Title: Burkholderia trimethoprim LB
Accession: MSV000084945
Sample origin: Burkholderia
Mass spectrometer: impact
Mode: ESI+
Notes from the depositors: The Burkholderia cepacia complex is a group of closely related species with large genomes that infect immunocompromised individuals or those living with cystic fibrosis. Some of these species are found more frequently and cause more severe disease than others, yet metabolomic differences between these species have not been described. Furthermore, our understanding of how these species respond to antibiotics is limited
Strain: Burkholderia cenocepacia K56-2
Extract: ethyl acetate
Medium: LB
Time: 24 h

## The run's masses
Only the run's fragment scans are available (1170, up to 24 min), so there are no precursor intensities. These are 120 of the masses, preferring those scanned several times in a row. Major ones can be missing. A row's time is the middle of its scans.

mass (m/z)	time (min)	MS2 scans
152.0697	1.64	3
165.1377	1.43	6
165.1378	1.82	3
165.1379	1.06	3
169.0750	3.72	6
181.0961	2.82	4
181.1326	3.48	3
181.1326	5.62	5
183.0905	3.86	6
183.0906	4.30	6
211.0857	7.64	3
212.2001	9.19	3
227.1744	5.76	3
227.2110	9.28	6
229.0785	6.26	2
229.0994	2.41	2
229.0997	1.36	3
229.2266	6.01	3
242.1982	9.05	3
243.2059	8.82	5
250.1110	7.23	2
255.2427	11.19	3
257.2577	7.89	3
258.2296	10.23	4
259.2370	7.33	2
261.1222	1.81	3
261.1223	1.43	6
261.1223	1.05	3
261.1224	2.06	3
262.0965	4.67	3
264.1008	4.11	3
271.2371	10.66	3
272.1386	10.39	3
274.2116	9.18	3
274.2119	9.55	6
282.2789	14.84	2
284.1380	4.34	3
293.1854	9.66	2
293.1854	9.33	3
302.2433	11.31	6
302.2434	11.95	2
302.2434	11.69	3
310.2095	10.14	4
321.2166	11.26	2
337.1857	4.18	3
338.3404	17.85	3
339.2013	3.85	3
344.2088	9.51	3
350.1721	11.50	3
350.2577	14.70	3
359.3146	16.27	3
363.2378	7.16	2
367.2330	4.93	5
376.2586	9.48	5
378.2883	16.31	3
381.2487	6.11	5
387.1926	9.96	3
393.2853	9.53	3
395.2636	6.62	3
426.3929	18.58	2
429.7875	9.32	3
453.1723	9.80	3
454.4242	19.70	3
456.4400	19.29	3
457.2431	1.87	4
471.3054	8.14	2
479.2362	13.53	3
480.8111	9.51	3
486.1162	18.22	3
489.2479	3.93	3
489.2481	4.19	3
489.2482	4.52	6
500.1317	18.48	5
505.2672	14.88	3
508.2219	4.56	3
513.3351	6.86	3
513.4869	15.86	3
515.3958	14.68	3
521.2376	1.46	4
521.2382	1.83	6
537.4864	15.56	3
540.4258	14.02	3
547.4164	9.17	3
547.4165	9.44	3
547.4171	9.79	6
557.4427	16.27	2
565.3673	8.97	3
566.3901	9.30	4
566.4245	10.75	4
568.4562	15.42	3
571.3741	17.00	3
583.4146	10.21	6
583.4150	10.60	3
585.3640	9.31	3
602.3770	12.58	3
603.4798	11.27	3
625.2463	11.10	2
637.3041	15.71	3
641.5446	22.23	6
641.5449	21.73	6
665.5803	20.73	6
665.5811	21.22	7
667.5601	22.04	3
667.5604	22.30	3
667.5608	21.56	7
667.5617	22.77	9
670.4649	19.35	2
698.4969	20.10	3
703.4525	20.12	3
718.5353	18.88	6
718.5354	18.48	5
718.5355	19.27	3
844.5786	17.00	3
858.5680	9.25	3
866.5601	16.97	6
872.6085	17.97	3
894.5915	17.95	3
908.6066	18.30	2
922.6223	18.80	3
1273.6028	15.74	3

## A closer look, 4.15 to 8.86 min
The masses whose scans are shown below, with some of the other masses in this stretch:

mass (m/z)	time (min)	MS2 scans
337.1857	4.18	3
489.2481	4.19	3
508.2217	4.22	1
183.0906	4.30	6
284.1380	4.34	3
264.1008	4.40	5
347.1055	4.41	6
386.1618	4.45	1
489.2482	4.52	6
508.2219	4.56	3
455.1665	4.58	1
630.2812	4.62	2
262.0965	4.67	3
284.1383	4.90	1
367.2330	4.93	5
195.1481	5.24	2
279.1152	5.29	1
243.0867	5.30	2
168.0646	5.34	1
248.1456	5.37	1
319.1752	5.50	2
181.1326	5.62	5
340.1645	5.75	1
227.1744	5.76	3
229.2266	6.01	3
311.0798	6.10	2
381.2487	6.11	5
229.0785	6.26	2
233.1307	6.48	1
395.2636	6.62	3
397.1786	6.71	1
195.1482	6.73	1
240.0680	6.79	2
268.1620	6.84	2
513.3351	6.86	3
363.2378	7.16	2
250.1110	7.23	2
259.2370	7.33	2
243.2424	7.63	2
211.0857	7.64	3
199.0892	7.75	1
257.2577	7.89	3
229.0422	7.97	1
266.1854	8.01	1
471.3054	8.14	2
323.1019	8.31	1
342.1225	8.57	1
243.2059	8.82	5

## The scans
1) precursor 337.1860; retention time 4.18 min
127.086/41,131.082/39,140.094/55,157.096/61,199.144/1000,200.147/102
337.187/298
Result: Formula candidates: C16H25N4O4+ 0.12.

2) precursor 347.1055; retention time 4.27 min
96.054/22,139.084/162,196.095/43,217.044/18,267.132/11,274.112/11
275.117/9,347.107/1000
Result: Formula candidates: C11H20N2NaO9+ 0.23.

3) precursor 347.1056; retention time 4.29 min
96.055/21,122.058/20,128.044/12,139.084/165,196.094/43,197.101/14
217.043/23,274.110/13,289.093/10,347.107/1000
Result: Formula candidates: C11H20N2NaO9+ 0.13. Fragments with one fitting formula: 96.055 C4H6N3+.

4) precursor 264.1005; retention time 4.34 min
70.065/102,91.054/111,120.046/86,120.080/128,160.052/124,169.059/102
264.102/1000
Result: Best ion formula, uncertain: C17H14NO2+.

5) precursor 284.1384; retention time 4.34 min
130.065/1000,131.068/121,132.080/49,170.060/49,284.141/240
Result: [M+H]+ of C16H17N3O2; probably cyclo(L-Trp-L-Pro), O=C1NC(Cc2c[nH]c3ccccc23)C(=O)N2CCCC12 or a near isomer.
Peak assignments:
- m/z 284.141 precursor
- m/z 170.060 C11H8NO+
- m/z 132.080 C9H10N+
- m/z 130.065 C9H8N+

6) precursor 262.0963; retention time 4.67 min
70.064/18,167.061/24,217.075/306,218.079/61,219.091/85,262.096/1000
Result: Tentatively 10H-indolo[3,2-b]quinoline-11-carboxamide, NC(=O)c1c2ccccc2nc2c1[nH]c1ccccc12 (C16H11N3O, [M+H]+).
Possible structures for C16H11N3O [M+H]+ (probability):
- 10H-indolo[3,2-b]quinoline-11-carboxamide, NC(=O)c1c2ccccc2nc2c1[nH]c1ccccc12: 64%
- other: 36%
Peak assignments:
- m/z 262.096 precursor
- m/z 219.091 C15H11N2+
- m/z 217.075 C15H9N2+

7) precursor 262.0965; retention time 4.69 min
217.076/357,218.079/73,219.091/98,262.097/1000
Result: Tentatively 10H-indolo[3,2-b]quinoline-11-carboxamide, NC(=O)c1c2ccccc2nc2c1[nH]c1ccccc12 (C16H11N3O, [M+H]+).
Possible structures for C16H11N3O [M+H]+ (probability):
- 10H-indolo[3,2-b]quinoline-11-carboxamide, NC(=O)c1c2ccccc2nc2c1[nH]c1ccccc12: 64%
- other: 36%
Peak assignments:
- m/z 262.097 precursor
- m/z 219.091 C15H11N2+
- m/z 217.076 C15H9N2+

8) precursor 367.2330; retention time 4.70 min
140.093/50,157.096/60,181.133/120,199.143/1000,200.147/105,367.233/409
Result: Formula candidates: C18H31N4O4+ 0.12.

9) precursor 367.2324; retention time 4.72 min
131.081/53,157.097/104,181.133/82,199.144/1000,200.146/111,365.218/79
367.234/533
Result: Formula candidates: C18H31N4O4+ 0.56. Top candidate: [M+H]+ of C18H30N4O4. Under C18H31N4O4+: assigned ions: 199.144 C10H19N2O2+, 181.133 C10H17N2O+, 157.097 C7H13N2O2+, 131.081 C5H11N2O2+.

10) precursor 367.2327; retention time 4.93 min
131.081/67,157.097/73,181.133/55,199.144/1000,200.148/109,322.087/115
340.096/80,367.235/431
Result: Formula candidates: C18H31N4O4+ 0.16. Fragments with one fitting formula: 131.081 C5H11N2O2+.

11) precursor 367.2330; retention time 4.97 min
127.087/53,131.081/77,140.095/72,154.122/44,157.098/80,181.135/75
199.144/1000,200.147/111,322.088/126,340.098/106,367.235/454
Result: Formula candidates: C18H31N4O4+ 0.10. Fragments with one fitting formula: 127.087 C6H11N2O+.

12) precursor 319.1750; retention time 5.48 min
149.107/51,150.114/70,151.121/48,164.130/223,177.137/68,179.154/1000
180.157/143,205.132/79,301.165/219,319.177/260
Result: Likely formula C16H22N4O3 ([M+H]+, ion C16H23N4O3+).
Peak assignments:
- m/z 319.177 precursor
- m/z 301.165 C16H21N4O2+
- m/z 205.132 C12H17N2O+
- m/z 179.154 C11H19N2+
- m/z 177.137 C11H17N2+
- m/z 164.130 C10H16N2+•
- m/z 149.107 C9H13N2+

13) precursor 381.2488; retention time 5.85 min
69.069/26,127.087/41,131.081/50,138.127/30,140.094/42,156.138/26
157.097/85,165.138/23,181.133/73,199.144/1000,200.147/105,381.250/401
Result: Best ion formula, uncertain: C19H33N4O4+.
Peak assignments:
- m/z 381.250 precursor
- m/z 199.144 C10H19N2O2+
- m/z 181.133 C10H17N2O+
- m/z 157.097 C7H13N2O2+
- m/z 131.081 C5H11N2O2+
- m/z 127.087 C6H11N2O+

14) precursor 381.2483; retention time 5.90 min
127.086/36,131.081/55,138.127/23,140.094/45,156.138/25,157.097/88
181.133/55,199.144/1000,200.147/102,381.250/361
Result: Best ion formula, uncertain: C19H33N4O4+.
Peak assignments:
- m/z 381.250 precursor
- m/z 199.144 C10H19N2O2+
- m/z 181.133 C10H17N2O+
- m/z 157.097 C7H13N2O2+
- m/z 131.081 C5H11N2O2+

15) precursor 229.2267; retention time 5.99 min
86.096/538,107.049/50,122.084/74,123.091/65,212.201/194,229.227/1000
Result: [M+H]+ of C13H28N2O; a weak lead is N-(5-aminopentyl)octanamide, CCCCCCCC(=O)NCCCCCN or something close to it. The candidate was generated in silico. Likely class: Carboximidic acids and derivatives.
Peak assignments:
- m/z 229.227 precursor
- m/z 212.201 C13H26NO+
- m/z 86.096 C5H12N+

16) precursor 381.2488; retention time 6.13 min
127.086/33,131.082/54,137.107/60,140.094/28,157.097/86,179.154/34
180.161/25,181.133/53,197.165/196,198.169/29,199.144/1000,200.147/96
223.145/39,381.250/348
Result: Best ion formula, uncertain: C19H33N4O4+.
Peak assignments:
- m/z 381.250 precursor
- m/z 199.144 C10H19N2O2+
- m/z 197.165 C11H21N2O+
- m/z 181.133 C10H17N2O+
- m/z 157.097 C7H13N2O2+
- m/z 137.107 C8H13N2+
- m/z 131.082 C5H11N2O2+

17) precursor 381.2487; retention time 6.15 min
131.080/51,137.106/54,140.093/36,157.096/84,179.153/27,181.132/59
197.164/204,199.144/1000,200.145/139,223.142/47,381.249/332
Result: Best ion formula, uncertain: C19H33N4O4+.
Peak assignments:
- m/z 381.249 precursor
- m/z 223.142 C12H19N2O2+
- m/z 199.144 C10H19N2O2+
- m/z 197.164 C11H21N2O+
- m/z 181.132 C10H17N2O+
- m/z 157.096 C7H13N2O2+
- m/z 137.106 C8H13N2+
- m/z 131.080 C5H11N2O2+

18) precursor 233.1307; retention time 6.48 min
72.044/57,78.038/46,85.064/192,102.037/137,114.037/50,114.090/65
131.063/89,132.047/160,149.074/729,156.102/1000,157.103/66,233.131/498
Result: Likely formula C10H20N2O2S ([M+H]+, ion C10H21N2O2S+). Likely class: Carboxylic acids and derivatives.
Possible structures for C10H20N2O2S [M+H]+ (probability):
- CC(C)CC(=O)NCCC(=O)NCCS (in silico): 13%
- other: 87%
Peak assignments:
- m/z 233.131 precursor
- m/z 156.102 C8H14NO2+
- m/z 149.074 C5H13N2OS+
- m/z 132.047 C5H10NOS+
- m/z 131.063 C5H11N2S+
- m/z 114.090 C6H12NO+
- m/z 114.037 C5H8NS+
- m/z 102.037 C4H8NS+
- m/z 85.064 C5H9O+
- m/z 78.038 C2H8NS+
- m/z 72.044 C3H6NO+

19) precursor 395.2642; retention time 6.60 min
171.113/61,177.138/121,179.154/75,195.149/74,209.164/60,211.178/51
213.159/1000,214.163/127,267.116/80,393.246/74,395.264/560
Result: Formula candidates: C20H35N4O4+ 0.19.

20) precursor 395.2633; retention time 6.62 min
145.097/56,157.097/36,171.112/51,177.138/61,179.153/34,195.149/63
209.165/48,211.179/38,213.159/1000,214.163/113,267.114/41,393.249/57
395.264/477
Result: Formula candidates: C20H35N4O4+ 0.54. Top candidate: [M+H]+ of C20H34N4O4. Under C20H35N4O4+: assigned ions: 213.159 C11H21N2O2+, 209.165 C12H21N2O+, 195.149 C11H19N2O+, 177.138 C11H17N2+, 171.112 C8H15N2O2+, 145.097 C6H13N2O2+.

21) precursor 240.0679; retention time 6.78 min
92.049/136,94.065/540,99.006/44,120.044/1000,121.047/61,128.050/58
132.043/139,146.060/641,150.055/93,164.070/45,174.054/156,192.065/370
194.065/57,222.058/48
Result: Tentatively Thiobutacin, CSC(CC(=O)c1ccccc1N)C(=O)O (C11H13NO3S, [M+H]+).
Possible structures for C11H13NO3S [M+H]+ (probability):
- Thiobutacin, CSC(CC(=O)c1ccccc1N)C(=O)O: 69%
- 4-anilino-2-methylsulfanyl-4-oxobutanoic acid, CSC(CC(=O)Nc1ccccc1)C(=O)O: 6%
- other: 25%
Peak assignments:
- m/z 222.058 C11H12NO2S+
- m/z 192.065 C10H10NO3+
- m/z 174.054 C10H8NO2+
- m/z 164.070 C9H10NO2+
- m/z 150.055 C8H8NO2+
- m/z 146.060 C9H8NO+
- m/z 132.043 C8H6NO+
- m/z 128.050 C9H6N+
- m/z 120.044 C7H6NO+
- m/z 99.006 C4H3O3+
- m/z 94.065 C6H8N+
- m/z 92.049 C6H6N+

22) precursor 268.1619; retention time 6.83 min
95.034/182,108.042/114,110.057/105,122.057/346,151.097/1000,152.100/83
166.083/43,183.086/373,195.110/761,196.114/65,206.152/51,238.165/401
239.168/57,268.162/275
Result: Likely formula C11H23N3O3 ([M+Na]+, ion C11H23N3NaO3+). Another ion of the same compound would help confirm this.
Peak assignments:
- m/z 268.162 precursor
- m/z 195.110 C8H16N2NaO2+
- m/z 166.083 C7H13NNaO2+
- m/z 122.057 C5H9NNaO+
- m/z 110.057 C4H9NNaO+
- m/z 108.042 C4H7NNaO+

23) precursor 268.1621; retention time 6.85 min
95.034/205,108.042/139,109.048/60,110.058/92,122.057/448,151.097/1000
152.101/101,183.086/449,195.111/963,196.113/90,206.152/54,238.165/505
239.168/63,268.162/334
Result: Likely formula C11H23N3O3 ([M+Na]+, ion C11H23N3NaO3+). Another ion of the same compound would help confirm this.
Peak assignments:
- m/z 268.162 precursor
- m/z 195.111 C8H16N2NaO2+
- m/z 122.057 C5H9NNaO+
- m/z 110.058 C4H9NNaO+
- m/z 108.042 C4H7NNaO+

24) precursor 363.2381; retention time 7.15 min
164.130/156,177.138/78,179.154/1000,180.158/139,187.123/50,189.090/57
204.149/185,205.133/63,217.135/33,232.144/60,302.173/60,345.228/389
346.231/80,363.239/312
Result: Best ion formula, uncertain: C19H31N4O3+.
Peak assignments:
- m/z 363.239 precursor
- m/z 345.228 C19H29N4O2+
- m/z 232.144 C13H18N3O+
- m/z 205.133 C12H17N2O+
- m/z 204.149 C12H18N3+
- m/z 189.090 C12H13O2+
- m/z 187.123 C12H15N2+
- m/z 179.154 C11H19N2+
- m/z 177.138 C11H17N2+
- m/z 164.130 C10H16N2+•

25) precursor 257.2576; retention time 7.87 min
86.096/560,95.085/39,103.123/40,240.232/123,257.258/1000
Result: [M+H]+ of C15H32N2O; a weak lead is N-(5-aminopentyl)decanamide, CCCCCCCCCC(=O)NCCCCCN or something close to it. The candidate was generated in silico. Likely class: Fatty Acyls.
Peak assignments:
- m/z 257.258 precursor
- m/z 240.232 C15H30NO+
- m/z 103.123 C5H15N2+
- m/z 95.085 C7H11+
- m/z 86.096 C5H12N+

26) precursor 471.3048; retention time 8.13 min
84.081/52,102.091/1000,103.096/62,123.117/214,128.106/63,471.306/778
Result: Best ion formula, uncertain: C24H43N2O7+.
Peak assignments:
- m/z 471.306 precursor
- m/z 128.106 C7H14NO+
- m/z 123.117 C9H15+
- m/z 102.091 C5H12NO+
- m/z 84.081 C5H10N+

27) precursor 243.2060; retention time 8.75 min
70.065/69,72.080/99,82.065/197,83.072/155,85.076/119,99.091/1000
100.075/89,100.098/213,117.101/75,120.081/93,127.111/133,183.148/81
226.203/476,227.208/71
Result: Best ion formula, uncertain: C13H27N2O2+.
Peak assignments:
- m/z 183.148 C10H19N2O+
- m/z 127.111 C8H15O+
- m/z 120.081 C8H10N+
- m/z 117.101 C5H13N2O+
- m/z 100.075 C5H10NO+
- m/z 99.091 C5H11N2+
- m/z 85.076 C4H9N2+
- m/z 82.065 C5H8N+
- m/z 72.080 C4H10N+
- m/z 70.065 C4H8N+

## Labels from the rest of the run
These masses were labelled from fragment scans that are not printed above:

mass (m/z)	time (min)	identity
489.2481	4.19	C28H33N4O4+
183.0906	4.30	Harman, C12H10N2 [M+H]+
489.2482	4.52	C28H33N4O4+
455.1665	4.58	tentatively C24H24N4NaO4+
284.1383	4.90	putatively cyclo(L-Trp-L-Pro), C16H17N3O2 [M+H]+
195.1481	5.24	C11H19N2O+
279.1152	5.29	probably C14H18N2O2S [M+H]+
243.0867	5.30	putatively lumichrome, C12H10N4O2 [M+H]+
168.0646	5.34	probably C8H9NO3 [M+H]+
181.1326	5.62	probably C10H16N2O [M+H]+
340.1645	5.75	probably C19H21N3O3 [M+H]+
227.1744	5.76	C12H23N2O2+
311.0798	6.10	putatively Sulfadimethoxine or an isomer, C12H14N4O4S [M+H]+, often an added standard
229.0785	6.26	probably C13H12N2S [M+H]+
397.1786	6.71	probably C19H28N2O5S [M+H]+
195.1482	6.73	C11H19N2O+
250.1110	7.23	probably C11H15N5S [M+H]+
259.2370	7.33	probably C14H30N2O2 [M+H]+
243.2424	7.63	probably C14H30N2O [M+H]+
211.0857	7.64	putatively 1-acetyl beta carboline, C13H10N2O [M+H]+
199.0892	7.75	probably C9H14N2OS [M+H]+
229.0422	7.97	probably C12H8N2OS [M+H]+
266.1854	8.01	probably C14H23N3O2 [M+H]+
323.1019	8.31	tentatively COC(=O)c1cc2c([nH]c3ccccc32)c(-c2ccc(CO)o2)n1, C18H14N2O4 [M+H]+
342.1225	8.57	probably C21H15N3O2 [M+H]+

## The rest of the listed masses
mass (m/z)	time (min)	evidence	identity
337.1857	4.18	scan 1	not assigned
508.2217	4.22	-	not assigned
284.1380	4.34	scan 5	likely cyclo(L-Trp-L-Pro) or an isomer, C16H17N3O2 [M+H]+
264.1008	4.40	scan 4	tentatively C17H14NO2+
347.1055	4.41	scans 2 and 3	not assigned
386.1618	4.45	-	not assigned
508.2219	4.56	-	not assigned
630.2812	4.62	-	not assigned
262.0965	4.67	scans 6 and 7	tentatively 10H-indolo[3,2-b]quinoline-11-carboxamide, C16H11N3O [M+H]+
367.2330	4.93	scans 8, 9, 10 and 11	not assigned
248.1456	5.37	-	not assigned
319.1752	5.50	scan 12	probably C16H22N4O3 [M+H]+
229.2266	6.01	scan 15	tentatively N-(5-aminopentyl)octanamide or an isomer, C13H28N2O [M+H]+
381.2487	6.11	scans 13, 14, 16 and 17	tentatively C19H33N4O4+
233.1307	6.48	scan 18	probably C10H20N2O2S [M+H]+
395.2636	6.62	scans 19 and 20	not assigned
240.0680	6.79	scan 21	tentatively Thiobutacin, C11H13NO3S [M+H]+
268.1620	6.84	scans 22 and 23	probably C11H23N3O3 [M+Na]+
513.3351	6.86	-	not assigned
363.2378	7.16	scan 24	tentatively C19H31N4O3+
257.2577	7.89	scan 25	tentatively N-(5-aminopentyl)decanamide or an isomer, C15H32N2O [M+H]+
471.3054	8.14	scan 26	tentatively C24H43N2O7+
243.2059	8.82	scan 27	tentatively C13H27N2O2+